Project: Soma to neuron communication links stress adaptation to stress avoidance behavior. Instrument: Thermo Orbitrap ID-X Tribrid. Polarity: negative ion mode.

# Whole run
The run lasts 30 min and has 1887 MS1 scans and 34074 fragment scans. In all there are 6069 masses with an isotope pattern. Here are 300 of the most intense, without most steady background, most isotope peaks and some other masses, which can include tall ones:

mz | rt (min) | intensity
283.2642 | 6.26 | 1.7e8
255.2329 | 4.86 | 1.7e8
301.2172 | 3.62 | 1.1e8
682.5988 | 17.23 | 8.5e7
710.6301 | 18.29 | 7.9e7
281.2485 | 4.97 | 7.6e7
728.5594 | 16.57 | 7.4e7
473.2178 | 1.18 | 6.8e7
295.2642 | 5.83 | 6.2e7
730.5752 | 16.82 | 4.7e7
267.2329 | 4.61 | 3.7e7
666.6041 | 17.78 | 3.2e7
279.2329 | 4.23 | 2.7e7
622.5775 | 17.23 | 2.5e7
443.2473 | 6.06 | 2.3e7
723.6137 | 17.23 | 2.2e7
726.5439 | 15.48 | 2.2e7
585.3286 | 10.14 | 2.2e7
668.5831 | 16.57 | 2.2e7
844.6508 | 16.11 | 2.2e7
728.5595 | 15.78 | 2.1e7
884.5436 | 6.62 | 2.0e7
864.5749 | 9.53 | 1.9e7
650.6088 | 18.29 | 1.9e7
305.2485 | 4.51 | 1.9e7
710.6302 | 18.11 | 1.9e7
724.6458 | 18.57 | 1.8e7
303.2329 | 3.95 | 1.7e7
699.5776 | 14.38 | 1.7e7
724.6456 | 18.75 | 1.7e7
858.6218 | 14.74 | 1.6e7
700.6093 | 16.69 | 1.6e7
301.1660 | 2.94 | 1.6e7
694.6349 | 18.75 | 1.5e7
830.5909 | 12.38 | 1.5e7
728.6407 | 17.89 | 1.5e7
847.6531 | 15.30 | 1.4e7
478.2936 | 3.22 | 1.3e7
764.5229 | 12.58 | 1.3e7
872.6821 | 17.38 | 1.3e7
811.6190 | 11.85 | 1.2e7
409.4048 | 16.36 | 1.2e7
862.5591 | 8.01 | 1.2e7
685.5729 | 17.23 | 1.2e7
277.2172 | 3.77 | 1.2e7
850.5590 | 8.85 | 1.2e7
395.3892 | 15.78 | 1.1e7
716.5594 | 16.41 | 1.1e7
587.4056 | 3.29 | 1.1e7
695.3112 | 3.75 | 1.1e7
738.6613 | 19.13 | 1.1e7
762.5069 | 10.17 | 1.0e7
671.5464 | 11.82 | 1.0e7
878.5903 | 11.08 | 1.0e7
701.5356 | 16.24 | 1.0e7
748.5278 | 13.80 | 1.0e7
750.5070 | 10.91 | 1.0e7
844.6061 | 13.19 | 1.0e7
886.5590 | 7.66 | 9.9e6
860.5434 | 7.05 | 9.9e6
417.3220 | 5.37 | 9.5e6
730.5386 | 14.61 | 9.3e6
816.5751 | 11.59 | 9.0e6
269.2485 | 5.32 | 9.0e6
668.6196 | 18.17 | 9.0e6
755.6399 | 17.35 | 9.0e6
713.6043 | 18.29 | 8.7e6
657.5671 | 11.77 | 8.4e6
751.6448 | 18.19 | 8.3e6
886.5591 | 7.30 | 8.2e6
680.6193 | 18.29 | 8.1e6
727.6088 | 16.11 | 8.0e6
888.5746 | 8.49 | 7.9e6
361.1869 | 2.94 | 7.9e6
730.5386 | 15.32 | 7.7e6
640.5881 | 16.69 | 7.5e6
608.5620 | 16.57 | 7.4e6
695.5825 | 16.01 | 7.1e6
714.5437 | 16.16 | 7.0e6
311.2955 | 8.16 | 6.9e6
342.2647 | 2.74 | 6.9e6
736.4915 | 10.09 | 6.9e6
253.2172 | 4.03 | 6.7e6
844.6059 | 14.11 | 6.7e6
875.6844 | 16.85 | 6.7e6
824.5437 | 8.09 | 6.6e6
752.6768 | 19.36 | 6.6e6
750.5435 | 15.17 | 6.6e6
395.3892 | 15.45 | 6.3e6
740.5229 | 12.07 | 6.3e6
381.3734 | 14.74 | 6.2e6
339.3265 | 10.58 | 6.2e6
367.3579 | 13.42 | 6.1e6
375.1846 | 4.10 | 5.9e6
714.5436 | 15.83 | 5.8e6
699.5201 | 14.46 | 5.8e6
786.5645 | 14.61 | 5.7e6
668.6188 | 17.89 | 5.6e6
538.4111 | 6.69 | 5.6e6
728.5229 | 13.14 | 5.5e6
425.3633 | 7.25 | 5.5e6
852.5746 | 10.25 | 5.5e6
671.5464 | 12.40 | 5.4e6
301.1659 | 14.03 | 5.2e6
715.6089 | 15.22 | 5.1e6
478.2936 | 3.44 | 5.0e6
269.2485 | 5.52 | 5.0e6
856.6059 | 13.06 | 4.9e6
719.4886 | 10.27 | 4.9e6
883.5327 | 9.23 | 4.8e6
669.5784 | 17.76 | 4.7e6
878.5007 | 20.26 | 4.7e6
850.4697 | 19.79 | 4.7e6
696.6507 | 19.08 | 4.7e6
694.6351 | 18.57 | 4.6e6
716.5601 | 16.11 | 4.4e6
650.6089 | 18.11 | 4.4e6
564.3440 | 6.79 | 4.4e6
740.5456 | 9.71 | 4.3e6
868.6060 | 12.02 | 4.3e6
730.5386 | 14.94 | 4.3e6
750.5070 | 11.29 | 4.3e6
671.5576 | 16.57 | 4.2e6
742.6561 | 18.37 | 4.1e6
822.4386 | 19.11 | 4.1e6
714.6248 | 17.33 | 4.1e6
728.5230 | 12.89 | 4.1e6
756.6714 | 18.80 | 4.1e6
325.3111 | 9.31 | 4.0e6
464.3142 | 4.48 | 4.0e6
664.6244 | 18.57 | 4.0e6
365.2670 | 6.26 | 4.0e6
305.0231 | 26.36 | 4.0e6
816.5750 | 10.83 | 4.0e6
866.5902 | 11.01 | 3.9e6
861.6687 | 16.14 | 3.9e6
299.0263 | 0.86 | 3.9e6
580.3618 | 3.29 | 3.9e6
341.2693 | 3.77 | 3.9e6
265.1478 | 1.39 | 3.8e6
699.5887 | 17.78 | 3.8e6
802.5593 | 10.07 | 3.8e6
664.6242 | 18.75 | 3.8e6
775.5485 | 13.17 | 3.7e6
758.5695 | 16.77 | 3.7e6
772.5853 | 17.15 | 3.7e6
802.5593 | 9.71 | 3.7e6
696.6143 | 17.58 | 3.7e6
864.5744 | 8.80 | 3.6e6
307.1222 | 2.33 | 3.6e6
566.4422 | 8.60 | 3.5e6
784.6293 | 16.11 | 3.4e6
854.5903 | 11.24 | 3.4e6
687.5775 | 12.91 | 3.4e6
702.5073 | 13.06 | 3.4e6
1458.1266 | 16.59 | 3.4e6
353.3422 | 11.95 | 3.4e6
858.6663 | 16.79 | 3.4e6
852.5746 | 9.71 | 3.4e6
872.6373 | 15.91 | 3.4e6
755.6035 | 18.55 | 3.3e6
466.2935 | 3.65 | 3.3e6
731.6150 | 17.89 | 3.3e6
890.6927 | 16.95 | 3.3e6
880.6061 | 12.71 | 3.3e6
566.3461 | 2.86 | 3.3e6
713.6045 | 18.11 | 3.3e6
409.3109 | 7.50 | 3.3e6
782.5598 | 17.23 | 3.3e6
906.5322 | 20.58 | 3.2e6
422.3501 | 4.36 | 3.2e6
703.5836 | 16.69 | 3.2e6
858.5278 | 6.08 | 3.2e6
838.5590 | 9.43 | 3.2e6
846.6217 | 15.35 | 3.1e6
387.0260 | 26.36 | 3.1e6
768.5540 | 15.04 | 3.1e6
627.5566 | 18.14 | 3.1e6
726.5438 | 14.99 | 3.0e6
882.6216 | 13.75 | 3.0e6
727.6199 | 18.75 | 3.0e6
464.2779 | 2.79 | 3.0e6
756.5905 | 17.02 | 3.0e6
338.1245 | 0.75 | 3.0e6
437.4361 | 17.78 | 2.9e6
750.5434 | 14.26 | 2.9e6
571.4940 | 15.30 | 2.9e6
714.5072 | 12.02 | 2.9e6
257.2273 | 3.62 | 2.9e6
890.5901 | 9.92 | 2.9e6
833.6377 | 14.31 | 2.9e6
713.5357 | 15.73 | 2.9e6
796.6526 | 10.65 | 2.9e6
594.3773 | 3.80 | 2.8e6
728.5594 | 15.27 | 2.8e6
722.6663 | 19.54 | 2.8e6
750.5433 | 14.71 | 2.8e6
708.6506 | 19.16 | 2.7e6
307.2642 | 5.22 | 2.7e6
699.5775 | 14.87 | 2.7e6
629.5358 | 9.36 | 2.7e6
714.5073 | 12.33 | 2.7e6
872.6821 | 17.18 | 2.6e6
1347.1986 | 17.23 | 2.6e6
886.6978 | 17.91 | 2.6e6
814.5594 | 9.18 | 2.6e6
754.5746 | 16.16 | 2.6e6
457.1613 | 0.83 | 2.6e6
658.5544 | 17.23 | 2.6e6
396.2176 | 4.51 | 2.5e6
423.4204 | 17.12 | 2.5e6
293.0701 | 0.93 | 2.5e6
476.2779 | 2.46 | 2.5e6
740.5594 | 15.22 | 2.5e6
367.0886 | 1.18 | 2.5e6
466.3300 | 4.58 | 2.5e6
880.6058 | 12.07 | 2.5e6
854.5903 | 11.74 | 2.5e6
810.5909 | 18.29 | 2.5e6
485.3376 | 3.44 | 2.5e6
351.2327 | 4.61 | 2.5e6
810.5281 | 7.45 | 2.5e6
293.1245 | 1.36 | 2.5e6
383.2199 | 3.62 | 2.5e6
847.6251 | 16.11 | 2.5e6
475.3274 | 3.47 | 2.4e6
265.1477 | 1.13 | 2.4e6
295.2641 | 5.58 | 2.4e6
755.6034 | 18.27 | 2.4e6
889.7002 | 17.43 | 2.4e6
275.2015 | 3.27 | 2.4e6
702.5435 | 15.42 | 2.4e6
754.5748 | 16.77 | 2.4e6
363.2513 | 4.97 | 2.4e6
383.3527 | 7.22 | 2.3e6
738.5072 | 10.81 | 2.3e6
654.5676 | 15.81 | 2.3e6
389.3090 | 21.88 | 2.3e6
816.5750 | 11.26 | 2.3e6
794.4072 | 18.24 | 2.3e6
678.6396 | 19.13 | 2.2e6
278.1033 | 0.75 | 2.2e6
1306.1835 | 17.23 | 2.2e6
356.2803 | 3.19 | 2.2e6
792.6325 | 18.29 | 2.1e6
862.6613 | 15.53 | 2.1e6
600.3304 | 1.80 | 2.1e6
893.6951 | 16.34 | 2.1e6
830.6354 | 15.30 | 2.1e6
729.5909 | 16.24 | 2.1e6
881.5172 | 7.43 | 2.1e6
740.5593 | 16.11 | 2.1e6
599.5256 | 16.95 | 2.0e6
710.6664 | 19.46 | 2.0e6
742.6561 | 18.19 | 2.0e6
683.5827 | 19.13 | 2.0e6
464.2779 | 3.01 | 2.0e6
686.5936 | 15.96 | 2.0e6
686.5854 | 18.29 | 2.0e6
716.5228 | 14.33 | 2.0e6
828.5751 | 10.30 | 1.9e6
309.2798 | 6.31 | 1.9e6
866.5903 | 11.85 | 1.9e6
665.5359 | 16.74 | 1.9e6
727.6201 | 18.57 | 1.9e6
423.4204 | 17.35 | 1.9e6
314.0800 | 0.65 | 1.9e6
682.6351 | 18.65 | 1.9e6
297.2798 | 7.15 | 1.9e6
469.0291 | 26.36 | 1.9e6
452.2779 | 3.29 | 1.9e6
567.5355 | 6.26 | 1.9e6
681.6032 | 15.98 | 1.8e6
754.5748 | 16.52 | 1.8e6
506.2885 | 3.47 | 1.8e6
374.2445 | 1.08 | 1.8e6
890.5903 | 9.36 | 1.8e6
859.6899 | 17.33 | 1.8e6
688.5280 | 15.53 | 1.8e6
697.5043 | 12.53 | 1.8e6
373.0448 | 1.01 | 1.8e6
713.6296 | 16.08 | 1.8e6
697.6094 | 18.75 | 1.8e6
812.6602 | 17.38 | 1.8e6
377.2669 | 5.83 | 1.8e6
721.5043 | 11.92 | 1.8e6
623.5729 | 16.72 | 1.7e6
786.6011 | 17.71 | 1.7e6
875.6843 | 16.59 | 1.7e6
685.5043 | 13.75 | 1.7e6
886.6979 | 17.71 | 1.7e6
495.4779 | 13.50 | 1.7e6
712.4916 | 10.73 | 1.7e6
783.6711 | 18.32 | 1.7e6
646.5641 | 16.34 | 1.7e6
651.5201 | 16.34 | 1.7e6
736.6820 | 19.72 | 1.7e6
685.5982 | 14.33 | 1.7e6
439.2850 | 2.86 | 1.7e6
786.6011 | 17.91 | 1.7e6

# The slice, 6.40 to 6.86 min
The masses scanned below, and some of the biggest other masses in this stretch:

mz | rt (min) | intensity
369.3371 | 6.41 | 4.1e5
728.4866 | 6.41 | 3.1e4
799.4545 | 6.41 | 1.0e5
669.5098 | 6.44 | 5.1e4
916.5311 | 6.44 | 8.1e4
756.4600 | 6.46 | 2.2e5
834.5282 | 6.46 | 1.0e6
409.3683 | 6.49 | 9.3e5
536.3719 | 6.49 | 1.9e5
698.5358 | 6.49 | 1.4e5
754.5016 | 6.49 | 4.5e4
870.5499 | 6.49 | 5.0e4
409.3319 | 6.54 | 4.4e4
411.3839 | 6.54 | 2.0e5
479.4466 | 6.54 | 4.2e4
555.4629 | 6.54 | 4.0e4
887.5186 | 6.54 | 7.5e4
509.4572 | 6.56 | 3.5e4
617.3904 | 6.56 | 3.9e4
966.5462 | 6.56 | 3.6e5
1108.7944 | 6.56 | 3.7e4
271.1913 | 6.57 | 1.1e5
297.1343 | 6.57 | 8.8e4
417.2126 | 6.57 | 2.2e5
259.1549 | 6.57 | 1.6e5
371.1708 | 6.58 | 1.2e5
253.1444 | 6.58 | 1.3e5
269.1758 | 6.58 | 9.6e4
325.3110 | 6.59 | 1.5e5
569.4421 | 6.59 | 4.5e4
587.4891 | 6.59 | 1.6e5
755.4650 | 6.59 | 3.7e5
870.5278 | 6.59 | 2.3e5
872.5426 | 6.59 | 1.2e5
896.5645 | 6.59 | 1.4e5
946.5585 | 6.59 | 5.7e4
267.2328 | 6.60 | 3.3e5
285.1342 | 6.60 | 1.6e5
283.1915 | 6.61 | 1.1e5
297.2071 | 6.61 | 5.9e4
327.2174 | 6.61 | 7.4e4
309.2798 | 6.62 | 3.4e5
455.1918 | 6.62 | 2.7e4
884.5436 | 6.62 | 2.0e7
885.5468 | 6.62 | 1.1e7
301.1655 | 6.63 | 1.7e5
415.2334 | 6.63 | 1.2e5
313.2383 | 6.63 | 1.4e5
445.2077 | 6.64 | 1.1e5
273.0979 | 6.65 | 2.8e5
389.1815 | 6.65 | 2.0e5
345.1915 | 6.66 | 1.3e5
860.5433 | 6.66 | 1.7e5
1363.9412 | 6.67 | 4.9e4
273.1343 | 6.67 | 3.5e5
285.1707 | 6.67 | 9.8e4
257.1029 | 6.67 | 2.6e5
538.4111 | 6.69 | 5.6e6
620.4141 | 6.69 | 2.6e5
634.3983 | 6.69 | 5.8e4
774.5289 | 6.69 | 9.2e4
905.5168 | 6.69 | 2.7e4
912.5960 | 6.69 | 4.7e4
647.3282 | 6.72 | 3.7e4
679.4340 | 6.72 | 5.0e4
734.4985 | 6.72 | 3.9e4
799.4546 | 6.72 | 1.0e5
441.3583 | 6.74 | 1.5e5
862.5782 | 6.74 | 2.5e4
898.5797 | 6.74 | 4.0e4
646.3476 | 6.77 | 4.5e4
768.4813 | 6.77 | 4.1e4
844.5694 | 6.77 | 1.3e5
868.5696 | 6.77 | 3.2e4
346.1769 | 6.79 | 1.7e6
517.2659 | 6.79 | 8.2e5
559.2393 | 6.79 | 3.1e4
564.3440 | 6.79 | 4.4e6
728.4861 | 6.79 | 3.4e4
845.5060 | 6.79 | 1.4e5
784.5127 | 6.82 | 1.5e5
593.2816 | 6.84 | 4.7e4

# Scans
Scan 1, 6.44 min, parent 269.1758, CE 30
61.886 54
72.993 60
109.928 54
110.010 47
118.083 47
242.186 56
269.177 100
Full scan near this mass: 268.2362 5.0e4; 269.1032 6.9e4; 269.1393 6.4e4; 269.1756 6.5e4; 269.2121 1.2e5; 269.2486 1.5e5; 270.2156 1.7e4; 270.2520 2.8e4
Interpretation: Best ion formula, uncertain: C15H25O4-. The spectrum may be mixed.

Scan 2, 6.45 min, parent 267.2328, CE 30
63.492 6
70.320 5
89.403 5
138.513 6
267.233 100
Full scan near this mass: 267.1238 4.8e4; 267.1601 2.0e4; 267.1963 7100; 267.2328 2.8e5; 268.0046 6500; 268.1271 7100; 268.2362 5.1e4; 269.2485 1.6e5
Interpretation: The ion is C17H31O2-. This scan alone may not settle the call.

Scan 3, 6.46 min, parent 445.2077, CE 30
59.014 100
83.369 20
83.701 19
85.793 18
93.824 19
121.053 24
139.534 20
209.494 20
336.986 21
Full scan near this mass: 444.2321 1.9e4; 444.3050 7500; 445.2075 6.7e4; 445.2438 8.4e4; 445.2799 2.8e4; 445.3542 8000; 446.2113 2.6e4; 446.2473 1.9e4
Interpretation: The ion is C21H33O10-. This scan alone may not settle the call. Some main peaks are unassigned, so the spectrum may be mixed. The spectrum may be mixed.

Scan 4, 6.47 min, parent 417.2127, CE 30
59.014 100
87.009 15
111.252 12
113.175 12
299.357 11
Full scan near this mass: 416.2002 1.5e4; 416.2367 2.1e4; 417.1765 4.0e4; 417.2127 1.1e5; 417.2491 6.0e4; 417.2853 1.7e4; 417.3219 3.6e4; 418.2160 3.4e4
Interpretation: Best ion formula, uncertain: C20H33O9-. Estimated probability 0.86. The spectrum may be mixed.
Peaks:
- 59.014: C2H3O2-
- 87.009: C3H3O3-

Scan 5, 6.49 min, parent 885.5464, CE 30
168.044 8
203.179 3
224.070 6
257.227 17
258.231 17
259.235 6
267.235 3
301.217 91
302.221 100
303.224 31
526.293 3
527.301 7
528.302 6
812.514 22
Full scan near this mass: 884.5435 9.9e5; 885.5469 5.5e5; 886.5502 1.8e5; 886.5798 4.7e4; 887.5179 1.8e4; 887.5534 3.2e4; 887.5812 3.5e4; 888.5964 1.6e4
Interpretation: The ion is C50H79NO10P-. What was isolated is the M+1 isotope of that ion.

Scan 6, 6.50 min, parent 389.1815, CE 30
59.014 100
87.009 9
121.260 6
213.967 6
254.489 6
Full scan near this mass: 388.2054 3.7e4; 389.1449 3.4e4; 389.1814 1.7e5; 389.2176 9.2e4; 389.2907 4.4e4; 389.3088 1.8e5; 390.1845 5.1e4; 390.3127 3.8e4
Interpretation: Best ion formula, uncertain: C18H29O9-. Estimated probability 0.85. The spectrum may be mixed.
Peaks:
- 59.014: C2H3O2-
- 87.009: C3H3O3-

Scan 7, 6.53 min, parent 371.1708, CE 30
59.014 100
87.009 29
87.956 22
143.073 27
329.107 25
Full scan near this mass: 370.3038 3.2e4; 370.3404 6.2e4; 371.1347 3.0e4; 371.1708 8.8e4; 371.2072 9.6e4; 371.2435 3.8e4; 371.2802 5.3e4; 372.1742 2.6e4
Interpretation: The ion is C18H27O8-. Estimated probability 0.90.
Peaks:
- 59.014: C2H3O2-
- 87.009: C3H3O3-

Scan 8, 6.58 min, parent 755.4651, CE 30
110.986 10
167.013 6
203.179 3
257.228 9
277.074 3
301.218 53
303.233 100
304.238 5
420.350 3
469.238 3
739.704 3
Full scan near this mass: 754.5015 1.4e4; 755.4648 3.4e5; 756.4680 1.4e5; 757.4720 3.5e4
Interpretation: Likely formula C44H69O8P ([M-H]-, ion C44H68O8P-). Estimated probability 1.00. Likely class: Glycerophospholipids.
Peaks:
- 110.986: CH4O4P-
- 257.228: C19H29-
- 301.218: C20H29O2-
- 303.233: C20H31O2-
Candidates for C44H69O8P [M-H]-, with the chance of each:
- 0.15 CCC=CCC=CCC=CCC=CCC=CCCCC(=O)OC(COC(=O)CCCC=CCC=CCC=CCC=CCCCCC)COP(=O)(O)OC (in silico)
- 0.85 something else

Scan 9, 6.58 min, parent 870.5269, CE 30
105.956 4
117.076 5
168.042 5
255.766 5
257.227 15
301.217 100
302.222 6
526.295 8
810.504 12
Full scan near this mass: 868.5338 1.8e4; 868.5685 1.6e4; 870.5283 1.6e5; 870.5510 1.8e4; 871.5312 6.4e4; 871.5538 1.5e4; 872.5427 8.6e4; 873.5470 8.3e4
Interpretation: The fragments point to phosphatidylcholine: PC 20:5_20:5, C48H76NO8P, [M+HCOO]-.
Peaks:
- 168.042: C4H11NO4P-
- 257.227: C19H29-
- 301.217: C20H29O2-
- 526.295: C27H45NO7P-

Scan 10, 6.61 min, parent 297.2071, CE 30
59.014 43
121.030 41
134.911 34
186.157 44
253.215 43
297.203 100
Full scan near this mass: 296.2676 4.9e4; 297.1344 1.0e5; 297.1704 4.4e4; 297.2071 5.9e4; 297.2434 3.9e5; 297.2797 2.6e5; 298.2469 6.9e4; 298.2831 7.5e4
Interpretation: The ion is C17H29O4-. This ion alone may not settle the call. The spectrum may be mixed.

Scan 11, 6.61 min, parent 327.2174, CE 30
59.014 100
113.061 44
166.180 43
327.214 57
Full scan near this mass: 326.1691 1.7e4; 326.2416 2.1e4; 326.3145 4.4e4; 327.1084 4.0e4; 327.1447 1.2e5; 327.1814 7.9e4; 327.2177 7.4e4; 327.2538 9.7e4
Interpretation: The ion is C18H31O5-. Estimated probability 0.98.
Peaks:
- 59.014: C2H3O2-
- 113.061: C6H9O2-

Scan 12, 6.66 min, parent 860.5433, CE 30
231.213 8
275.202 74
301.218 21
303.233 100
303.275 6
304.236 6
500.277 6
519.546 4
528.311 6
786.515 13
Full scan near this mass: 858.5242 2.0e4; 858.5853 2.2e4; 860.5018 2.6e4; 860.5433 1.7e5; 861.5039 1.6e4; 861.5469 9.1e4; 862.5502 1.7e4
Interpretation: Lipid PC 38:8 (C46H76NO8P, [M+CH3COO]-); chains and positions are not fixed. Estimated probability 0.95.
Peaks:
- 275.202: C18H27O2-
- 301.218: C20H29O2-
- 303.233: C20H31O2-
- 500.277: C25H43NO7P-

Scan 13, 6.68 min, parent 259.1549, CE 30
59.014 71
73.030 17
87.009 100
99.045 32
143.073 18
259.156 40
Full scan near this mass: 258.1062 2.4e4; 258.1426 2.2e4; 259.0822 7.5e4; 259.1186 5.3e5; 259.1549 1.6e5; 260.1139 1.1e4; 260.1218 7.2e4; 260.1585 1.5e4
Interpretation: The ion is C13H23O5-. Estimated probability 1.00.
Peaks:
- 59.014: C2H3O2-
- 73.030: C3H5O2- (C10H18O3 lost)
- 87.009: C3H3O3- (C10H20O2 lost)
- 99.045: C5H7O2- (C8H16O3 lost)
- 259.156: C13H23O5- precursor

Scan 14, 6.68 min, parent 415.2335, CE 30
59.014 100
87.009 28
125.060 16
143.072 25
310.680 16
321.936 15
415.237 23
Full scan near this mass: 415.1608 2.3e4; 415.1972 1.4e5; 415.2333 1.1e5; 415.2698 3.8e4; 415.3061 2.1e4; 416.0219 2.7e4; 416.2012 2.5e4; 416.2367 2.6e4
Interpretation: The ion is C21H35O8-. Estimated probability 0.98.
Peaks:
- 59.014: C2H3O2-
- 87.009: C3H3O3-
- 125.060: C7H9O2-
- 143.072: C7H11O3-
- 415.237: C21H35O8- precursor

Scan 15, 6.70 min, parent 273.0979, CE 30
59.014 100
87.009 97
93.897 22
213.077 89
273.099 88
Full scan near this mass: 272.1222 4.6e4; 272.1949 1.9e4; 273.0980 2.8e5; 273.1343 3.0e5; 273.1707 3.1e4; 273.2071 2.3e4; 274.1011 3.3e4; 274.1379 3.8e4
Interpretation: The ion is C12H17O7-. Estimated probability 0.99.
Peaks:
- 59.014: C2H3O2-
- 87.009: C3H3O3- (C9H14O4 lost)
- 213.077: C10H13O5- (C2H4O2 lost)
- 273.099: C12H17O7- precursor

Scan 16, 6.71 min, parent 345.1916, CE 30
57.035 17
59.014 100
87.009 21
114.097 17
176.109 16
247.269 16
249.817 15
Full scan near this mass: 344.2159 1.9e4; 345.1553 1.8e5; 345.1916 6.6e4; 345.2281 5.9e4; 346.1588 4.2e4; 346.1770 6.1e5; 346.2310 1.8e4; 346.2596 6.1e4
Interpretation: The ion is C17H29O7-. Estimated probability 0.98.
Peaks:
- 57.035: C3H5O-
- 59.014: C2H3O2-
- 87.009: C3H3O3-

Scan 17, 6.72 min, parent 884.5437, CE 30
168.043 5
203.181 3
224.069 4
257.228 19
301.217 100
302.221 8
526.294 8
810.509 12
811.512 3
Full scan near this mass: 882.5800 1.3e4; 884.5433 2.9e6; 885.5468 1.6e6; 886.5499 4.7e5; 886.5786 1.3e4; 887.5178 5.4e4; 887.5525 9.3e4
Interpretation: PC 20:5_20:5, C48H76NO8P, [M+CH3COO]-; phosphatidylcholine by its class-specific fragments. Double-bond positions are not determined.
Peaks:
- 168.043: C4H11NO4P-
- 257.228: C19H29-
- 301.217: C20H29O2-
- 526.294: C27H45NO7P-
- 810.509: C47H73NO8P- (C3H6O2 lost)

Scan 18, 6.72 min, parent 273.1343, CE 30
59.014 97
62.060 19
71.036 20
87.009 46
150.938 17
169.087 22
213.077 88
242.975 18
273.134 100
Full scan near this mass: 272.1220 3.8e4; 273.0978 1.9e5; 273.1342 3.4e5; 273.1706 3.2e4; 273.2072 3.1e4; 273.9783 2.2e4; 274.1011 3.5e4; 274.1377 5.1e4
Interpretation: The ion is C13H21O6-. Estimated probability 1.00.
Peaks:
- 59.014: C2H3O2-
- 87.009: C3H3O3- (C10H18O3 lost)
- 169.087: C9H13O3- (C4H8O3 lost)
- 213.077: C10H13O5- (C3H8O lost)
- 273.134: C13H21O6- precursor

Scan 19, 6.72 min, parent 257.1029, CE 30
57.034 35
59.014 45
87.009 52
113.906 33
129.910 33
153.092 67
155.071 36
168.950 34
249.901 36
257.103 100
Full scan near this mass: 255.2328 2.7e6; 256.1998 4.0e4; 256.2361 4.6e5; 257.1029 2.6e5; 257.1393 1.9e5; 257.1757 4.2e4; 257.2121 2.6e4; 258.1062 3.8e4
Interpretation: The ion is C12H17O6-. Estimated probability 0.99.
Peaks:
- 57.034: C3H5O-
- 59.014: C2H3O2- (C10H14O4 lost)
- 87.009: C3H3O3- (C9H14O3 lost)
- 153.092: C9H13O2- (C3H4O4 lost)
- 155.071: C8H11O3- (C4H6O3 lost)
- 257.103: C12H17O6- precursor

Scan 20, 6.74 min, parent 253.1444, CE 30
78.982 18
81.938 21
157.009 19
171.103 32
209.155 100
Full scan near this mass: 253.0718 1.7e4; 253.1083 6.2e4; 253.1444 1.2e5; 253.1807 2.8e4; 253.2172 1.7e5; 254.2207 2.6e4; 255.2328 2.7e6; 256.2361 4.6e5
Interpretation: Likely formula C14H22O4 ([M-H]-, ion C14H21O4-). Estimated probability 0.84. The spectrum may be mixed.
Peaks:
- 171.103: C9H15O3- (C5H6O lost)
- 209.155: C13H21O2- (CO2 lost)
Candidates for C14H22O4 [M-H]-, with the chance of each:
- 0.26 C=C1C(=O)OC(CCCCCCCC)C1C(=O)O
- 0.05 4-methyl-2-octyl-5-oxo-2H-furan-3-carboxylic acid, CCCCCCCCC1OC(=O)C(C)=C1C(=O)O
- 0.69 something else

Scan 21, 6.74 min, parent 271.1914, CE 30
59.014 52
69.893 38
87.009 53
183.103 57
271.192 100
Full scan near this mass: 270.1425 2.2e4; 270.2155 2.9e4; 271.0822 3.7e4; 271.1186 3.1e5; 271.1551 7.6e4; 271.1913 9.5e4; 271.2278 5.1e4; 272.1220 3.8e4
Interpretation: Best ion formula, uncertain: C15H27O4-. Estimated probability 0.89. The spectrum may be mixed.
Peaks:
- 59.014: C2H3O2-
- 87.009: C3H3O3- (C12H24O lost)
- 183.103: C10H15O3- (C5H12O lost)
- 271.192: C15H27O4- precursor

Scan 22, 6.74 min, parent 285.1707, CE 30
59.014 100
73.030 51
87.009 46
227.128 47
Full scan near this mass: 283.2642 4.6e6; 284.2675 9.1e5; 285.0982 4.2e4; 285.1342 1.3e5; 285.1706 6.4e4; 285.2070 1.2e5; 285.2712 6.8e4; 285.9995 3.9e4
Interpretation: The ion is C15H25O5-. Estimated probability 0.93.
Peaks:
- 59.014: C2H3O2-
- 73.030: C3H5O2-
- 87.009: C3H3O3- (C12H22O2 lost)
- 227.128: C12H19O4- (C3H6O lost)

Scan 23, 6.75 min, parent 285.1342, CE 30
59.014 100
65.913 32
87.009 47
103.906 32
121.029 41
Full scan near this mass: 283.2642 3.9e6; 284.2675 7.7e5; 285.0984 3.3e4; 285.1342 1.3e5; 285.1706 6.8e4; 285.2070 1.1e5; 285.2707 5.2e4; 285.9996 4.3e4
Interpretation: Best ion formula, uncertain: C14H21O6-. Estimated probability 0.89. The spectrum may be mixed.
Peaks:
- 59.014: C2H3O2-
- 87.009: C3H3O3- (C11H18O3 lost)
- 121.029: C7H5O2- (C7H16O4 lost)

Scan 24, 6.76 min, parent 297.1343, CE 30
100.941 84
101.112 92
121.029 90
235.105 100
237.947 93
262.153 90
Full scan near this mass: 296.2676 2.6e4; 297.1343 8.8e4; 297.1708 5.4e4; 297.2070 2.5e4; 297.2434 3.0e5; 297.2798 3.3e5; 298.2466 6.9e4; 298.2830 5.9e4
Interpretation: Best ion formula, uncertain: C15H21O6-. This scan alone may not settle the call. The spectrum may be mixed.

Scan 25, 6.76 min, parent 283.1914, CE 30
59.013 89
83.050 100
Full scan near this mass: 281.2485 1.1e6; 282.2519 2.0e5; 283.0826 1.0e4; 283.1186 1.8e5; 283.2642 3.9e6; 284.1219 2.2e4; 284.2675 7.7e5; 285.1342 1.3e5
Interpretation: The ion is C16H27O4-. This scan alone may not settle the call. Estimated probability 0.94. The spectrum may be mixed.
Peaks:
- 59.013: C2H3O2-
- 83.050: C5H7O-

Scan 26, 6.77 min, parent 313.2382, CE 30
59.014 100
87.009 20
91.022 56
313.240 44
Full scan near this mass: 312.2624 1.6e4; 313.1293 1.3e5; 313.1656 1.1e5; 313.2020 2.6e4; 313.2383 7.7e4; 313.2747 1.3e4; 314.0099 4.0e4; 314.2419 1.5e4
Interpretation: Best ion formula, uncertain: C18H33O4-. Estimated probability 0.57. The spectrum may be mixed.
Peaks:
- 59.014: C2H3O2-
- 87.009: C3H3O3-
- 313.240: C18H33O4- precursor

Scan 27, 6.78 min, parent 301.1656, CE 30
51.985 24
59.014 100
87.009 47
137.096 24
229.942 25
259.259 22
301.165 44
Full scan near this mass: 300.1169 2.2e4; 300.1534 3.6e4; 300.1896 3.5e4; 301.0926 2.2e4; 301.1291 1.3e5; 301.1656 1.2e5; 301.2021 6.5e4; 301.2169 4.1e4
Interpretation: Best ion formula, uncertain: C15H25O6-. Estimated probability 0.88. The spectrum may be mixed.
Peaks:
- 59.014: C2H3O2-
- 87.009: C3H3O3-
- 137.096: C9H13O- (C6H12O5 lost)
- 301.165: C15H25O6- precursor

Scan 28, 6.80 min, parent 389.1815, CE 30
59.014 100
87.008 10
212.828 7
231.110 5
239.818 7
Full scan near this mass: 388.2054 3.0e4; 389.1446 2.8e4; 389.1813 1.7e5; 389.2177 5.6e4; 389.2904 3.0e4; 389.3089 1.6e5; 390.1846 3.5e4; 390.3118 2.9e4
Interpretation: The ion is C18H29O9-. Estimated probability 0.93.
Peaks:
- 59.014: C2H3O2-
- 87.008: C3H3O3-

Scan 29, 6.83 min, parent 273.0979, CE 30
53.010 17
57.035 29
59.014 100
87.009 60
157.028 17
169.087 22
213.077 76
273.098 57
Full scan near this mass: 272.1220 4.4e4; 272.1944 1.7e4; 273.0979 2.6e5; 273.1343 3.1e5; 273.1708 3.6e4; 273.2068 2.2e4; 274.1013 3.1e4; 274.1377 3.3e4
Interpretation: The ion is C12H17O7-. Estimated probability 0.99.
Peaks:
- 57.035: C3H5O-
- 59.014: C2H3O2-
- 87.009: C3H3O3- (C9H14O4 lost)
- 169.087: C9H13O3- (C3H4O4 lost)
- 213.077: C10H13O5- (C2H4O2 lost)
- 273.098: C12H17O7- precursor

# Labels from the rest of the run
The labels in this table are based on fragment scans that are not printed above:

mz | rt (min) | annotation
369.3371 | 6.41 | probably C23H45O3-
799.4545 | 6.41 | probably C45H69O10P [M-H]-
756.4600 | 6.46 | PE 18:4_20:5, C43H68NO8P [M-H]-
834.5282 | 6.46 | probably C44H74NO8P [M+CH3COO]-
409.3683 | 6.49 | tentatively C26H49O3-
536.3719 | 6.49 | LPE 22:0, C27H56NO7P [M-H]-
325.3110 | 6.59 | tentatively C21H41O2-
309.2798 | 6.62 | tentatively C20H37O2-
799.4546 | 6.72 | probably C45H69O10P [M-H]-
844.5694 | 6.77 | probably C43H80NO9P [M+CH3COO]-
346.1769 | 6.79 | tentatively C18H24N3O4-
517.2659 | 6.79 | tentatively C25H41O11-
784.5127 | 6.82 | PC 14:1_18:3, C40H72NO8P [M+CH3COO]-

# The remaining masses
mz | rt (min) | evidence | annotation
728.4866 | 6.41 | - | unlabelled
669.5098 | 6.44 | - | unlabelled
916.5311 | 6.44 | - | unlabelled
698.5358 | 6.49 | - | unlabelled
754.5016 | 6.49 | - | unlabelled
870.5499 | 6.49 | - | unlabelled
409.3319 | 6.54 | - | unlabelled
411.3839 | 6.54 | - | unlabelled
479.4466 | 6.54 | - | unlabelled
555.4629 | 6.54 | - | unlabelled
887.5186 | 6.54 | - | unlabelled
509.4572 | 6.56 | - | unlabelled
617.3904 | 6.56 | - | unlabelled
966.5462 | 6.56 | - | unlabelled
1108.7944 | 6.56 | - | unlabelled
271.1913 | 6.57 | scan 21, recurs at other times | tentatively C15H27O4- (the spectrum may be mixed) (perhaps background, or a peak's tail)
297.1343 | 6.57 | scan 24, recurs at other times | tentatively C15H21O6- (the spectrum may be mixed) (perhaps background, or a peak's tail)
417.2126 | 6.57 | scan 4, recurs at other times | tentatively C20H33O9- (the spectrum may be mixed) (perhaps background, or a peak's tail)
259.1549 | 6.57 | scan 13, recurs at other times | C13H23O5- (perhaps background, or a peak's tail)
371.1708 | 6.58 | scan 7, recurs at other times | C18H27O8- (perhaps background, or a peak's tail)
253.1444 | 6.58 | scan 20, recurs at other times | probably C14H22O4 [M-H]- (the spectrum may be mixed) (perhaps background, or a peak's tail)
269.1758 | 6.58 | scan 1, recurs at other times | tentatively C15H25O4- (the spectrum may be mixed) (perhaps background, or a peak's tail)
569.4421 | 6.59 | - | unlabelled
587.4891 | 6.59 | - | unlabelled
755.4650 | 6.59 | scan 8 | probably C44H69O8P [M-H]-
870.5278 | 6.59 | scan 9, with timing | probably [M+HCOO]- of the molecule that gives 884.5436 (PC 20:5_20:5)
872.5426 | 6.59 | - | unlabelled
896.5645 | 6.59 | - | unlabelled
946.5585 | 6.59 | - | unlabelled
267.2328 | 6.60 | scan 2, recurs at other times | probably C17H31O2- (perhaps background, or a peak's tail)
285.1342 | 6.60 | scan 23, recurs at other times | tentatively C14H21O6- (the spectrum may be mixed) (perhaps background, or a peak's tail)
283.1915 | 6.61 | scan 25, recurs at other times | probably C16H27O4- (the spectrum may be mixed) (perhaps background, or a peak's tail)
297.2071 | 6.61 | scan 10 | probably C17H29O4- (the spectrum may be mixed)
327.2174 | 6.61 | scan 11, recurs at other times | C18H31O5- (perhaps background, or a peak's tail)
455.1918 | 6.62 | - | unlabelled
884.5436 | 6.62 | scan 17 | PC 20:5_20:5, C48H76NO8P [M+CH3COO]-
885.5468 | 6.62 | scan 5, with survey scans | probably an isotope peak of 884.5436
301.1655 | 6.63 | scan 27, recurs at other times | tentatively C15H25O6- (the spectrum may be mixed) (perhaps background, or a peak's tail)
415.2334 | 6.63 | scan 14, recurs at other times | C21H35O8- (perhaps background, or a peak's tail)
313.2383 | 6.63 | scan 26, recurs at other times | tentatively C18H33O4- (the spectrum may be mixed) (perhaps background, or a peak's tail)
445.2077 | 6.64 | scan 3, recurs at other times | probably C21H33O10- (the spectrum may be mixed) (perhaps background, or a peak's tail)
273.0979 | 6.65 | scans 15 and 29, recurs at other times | C12H17O7- (perhaps background, or a peak's tail)
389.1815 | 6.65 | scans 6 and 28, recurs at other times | tentatively C18H29O9- (the spectrum may be mixed) (perhaps background, or a peak's tail)
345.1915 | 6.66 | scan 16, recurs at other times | C17H29O7- (perhaps background, or a peak's tail)
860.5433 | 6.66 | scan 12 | PC 38:8, C46H76NO8P [M+CH3COO]-
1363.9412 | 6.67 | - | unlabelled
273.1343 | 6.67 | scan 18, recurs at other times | C13H21O6- (perhaps background, or a peak's tail)
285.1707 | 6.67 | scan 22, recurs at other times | C15H25O5- (perhaps background, or a peak's tail)
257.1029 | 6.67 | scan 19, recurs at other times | C12H17O6- (perhaps background, or a peak's tail)
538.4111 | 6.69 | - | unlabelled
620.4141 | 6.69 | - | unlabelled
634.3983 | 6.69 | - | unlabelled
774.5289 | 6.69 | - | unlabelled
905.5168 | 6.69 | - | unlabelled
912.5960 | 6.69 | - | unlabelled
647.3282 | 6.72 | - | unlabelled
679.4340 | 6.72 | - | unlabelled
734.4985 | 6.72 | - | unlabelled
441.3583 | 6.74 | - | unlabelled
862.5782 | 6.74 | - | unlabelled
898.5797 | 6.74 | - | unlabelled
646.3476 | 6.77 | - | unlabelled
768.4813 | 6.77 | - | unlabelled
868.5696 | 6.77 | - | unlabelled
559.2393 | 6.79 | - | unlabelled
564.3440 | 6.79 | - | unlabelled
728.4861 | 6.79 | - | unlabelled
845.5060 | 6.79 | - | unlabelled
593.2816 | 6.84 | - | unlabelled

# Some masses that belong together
- At 6.62 min, 2 masses probably come from one molecule, PC 20:5_20:5 (C48H76NO8P): 884.5436 [M+CH3COO]- and 870.5278 [M+HCOO]-.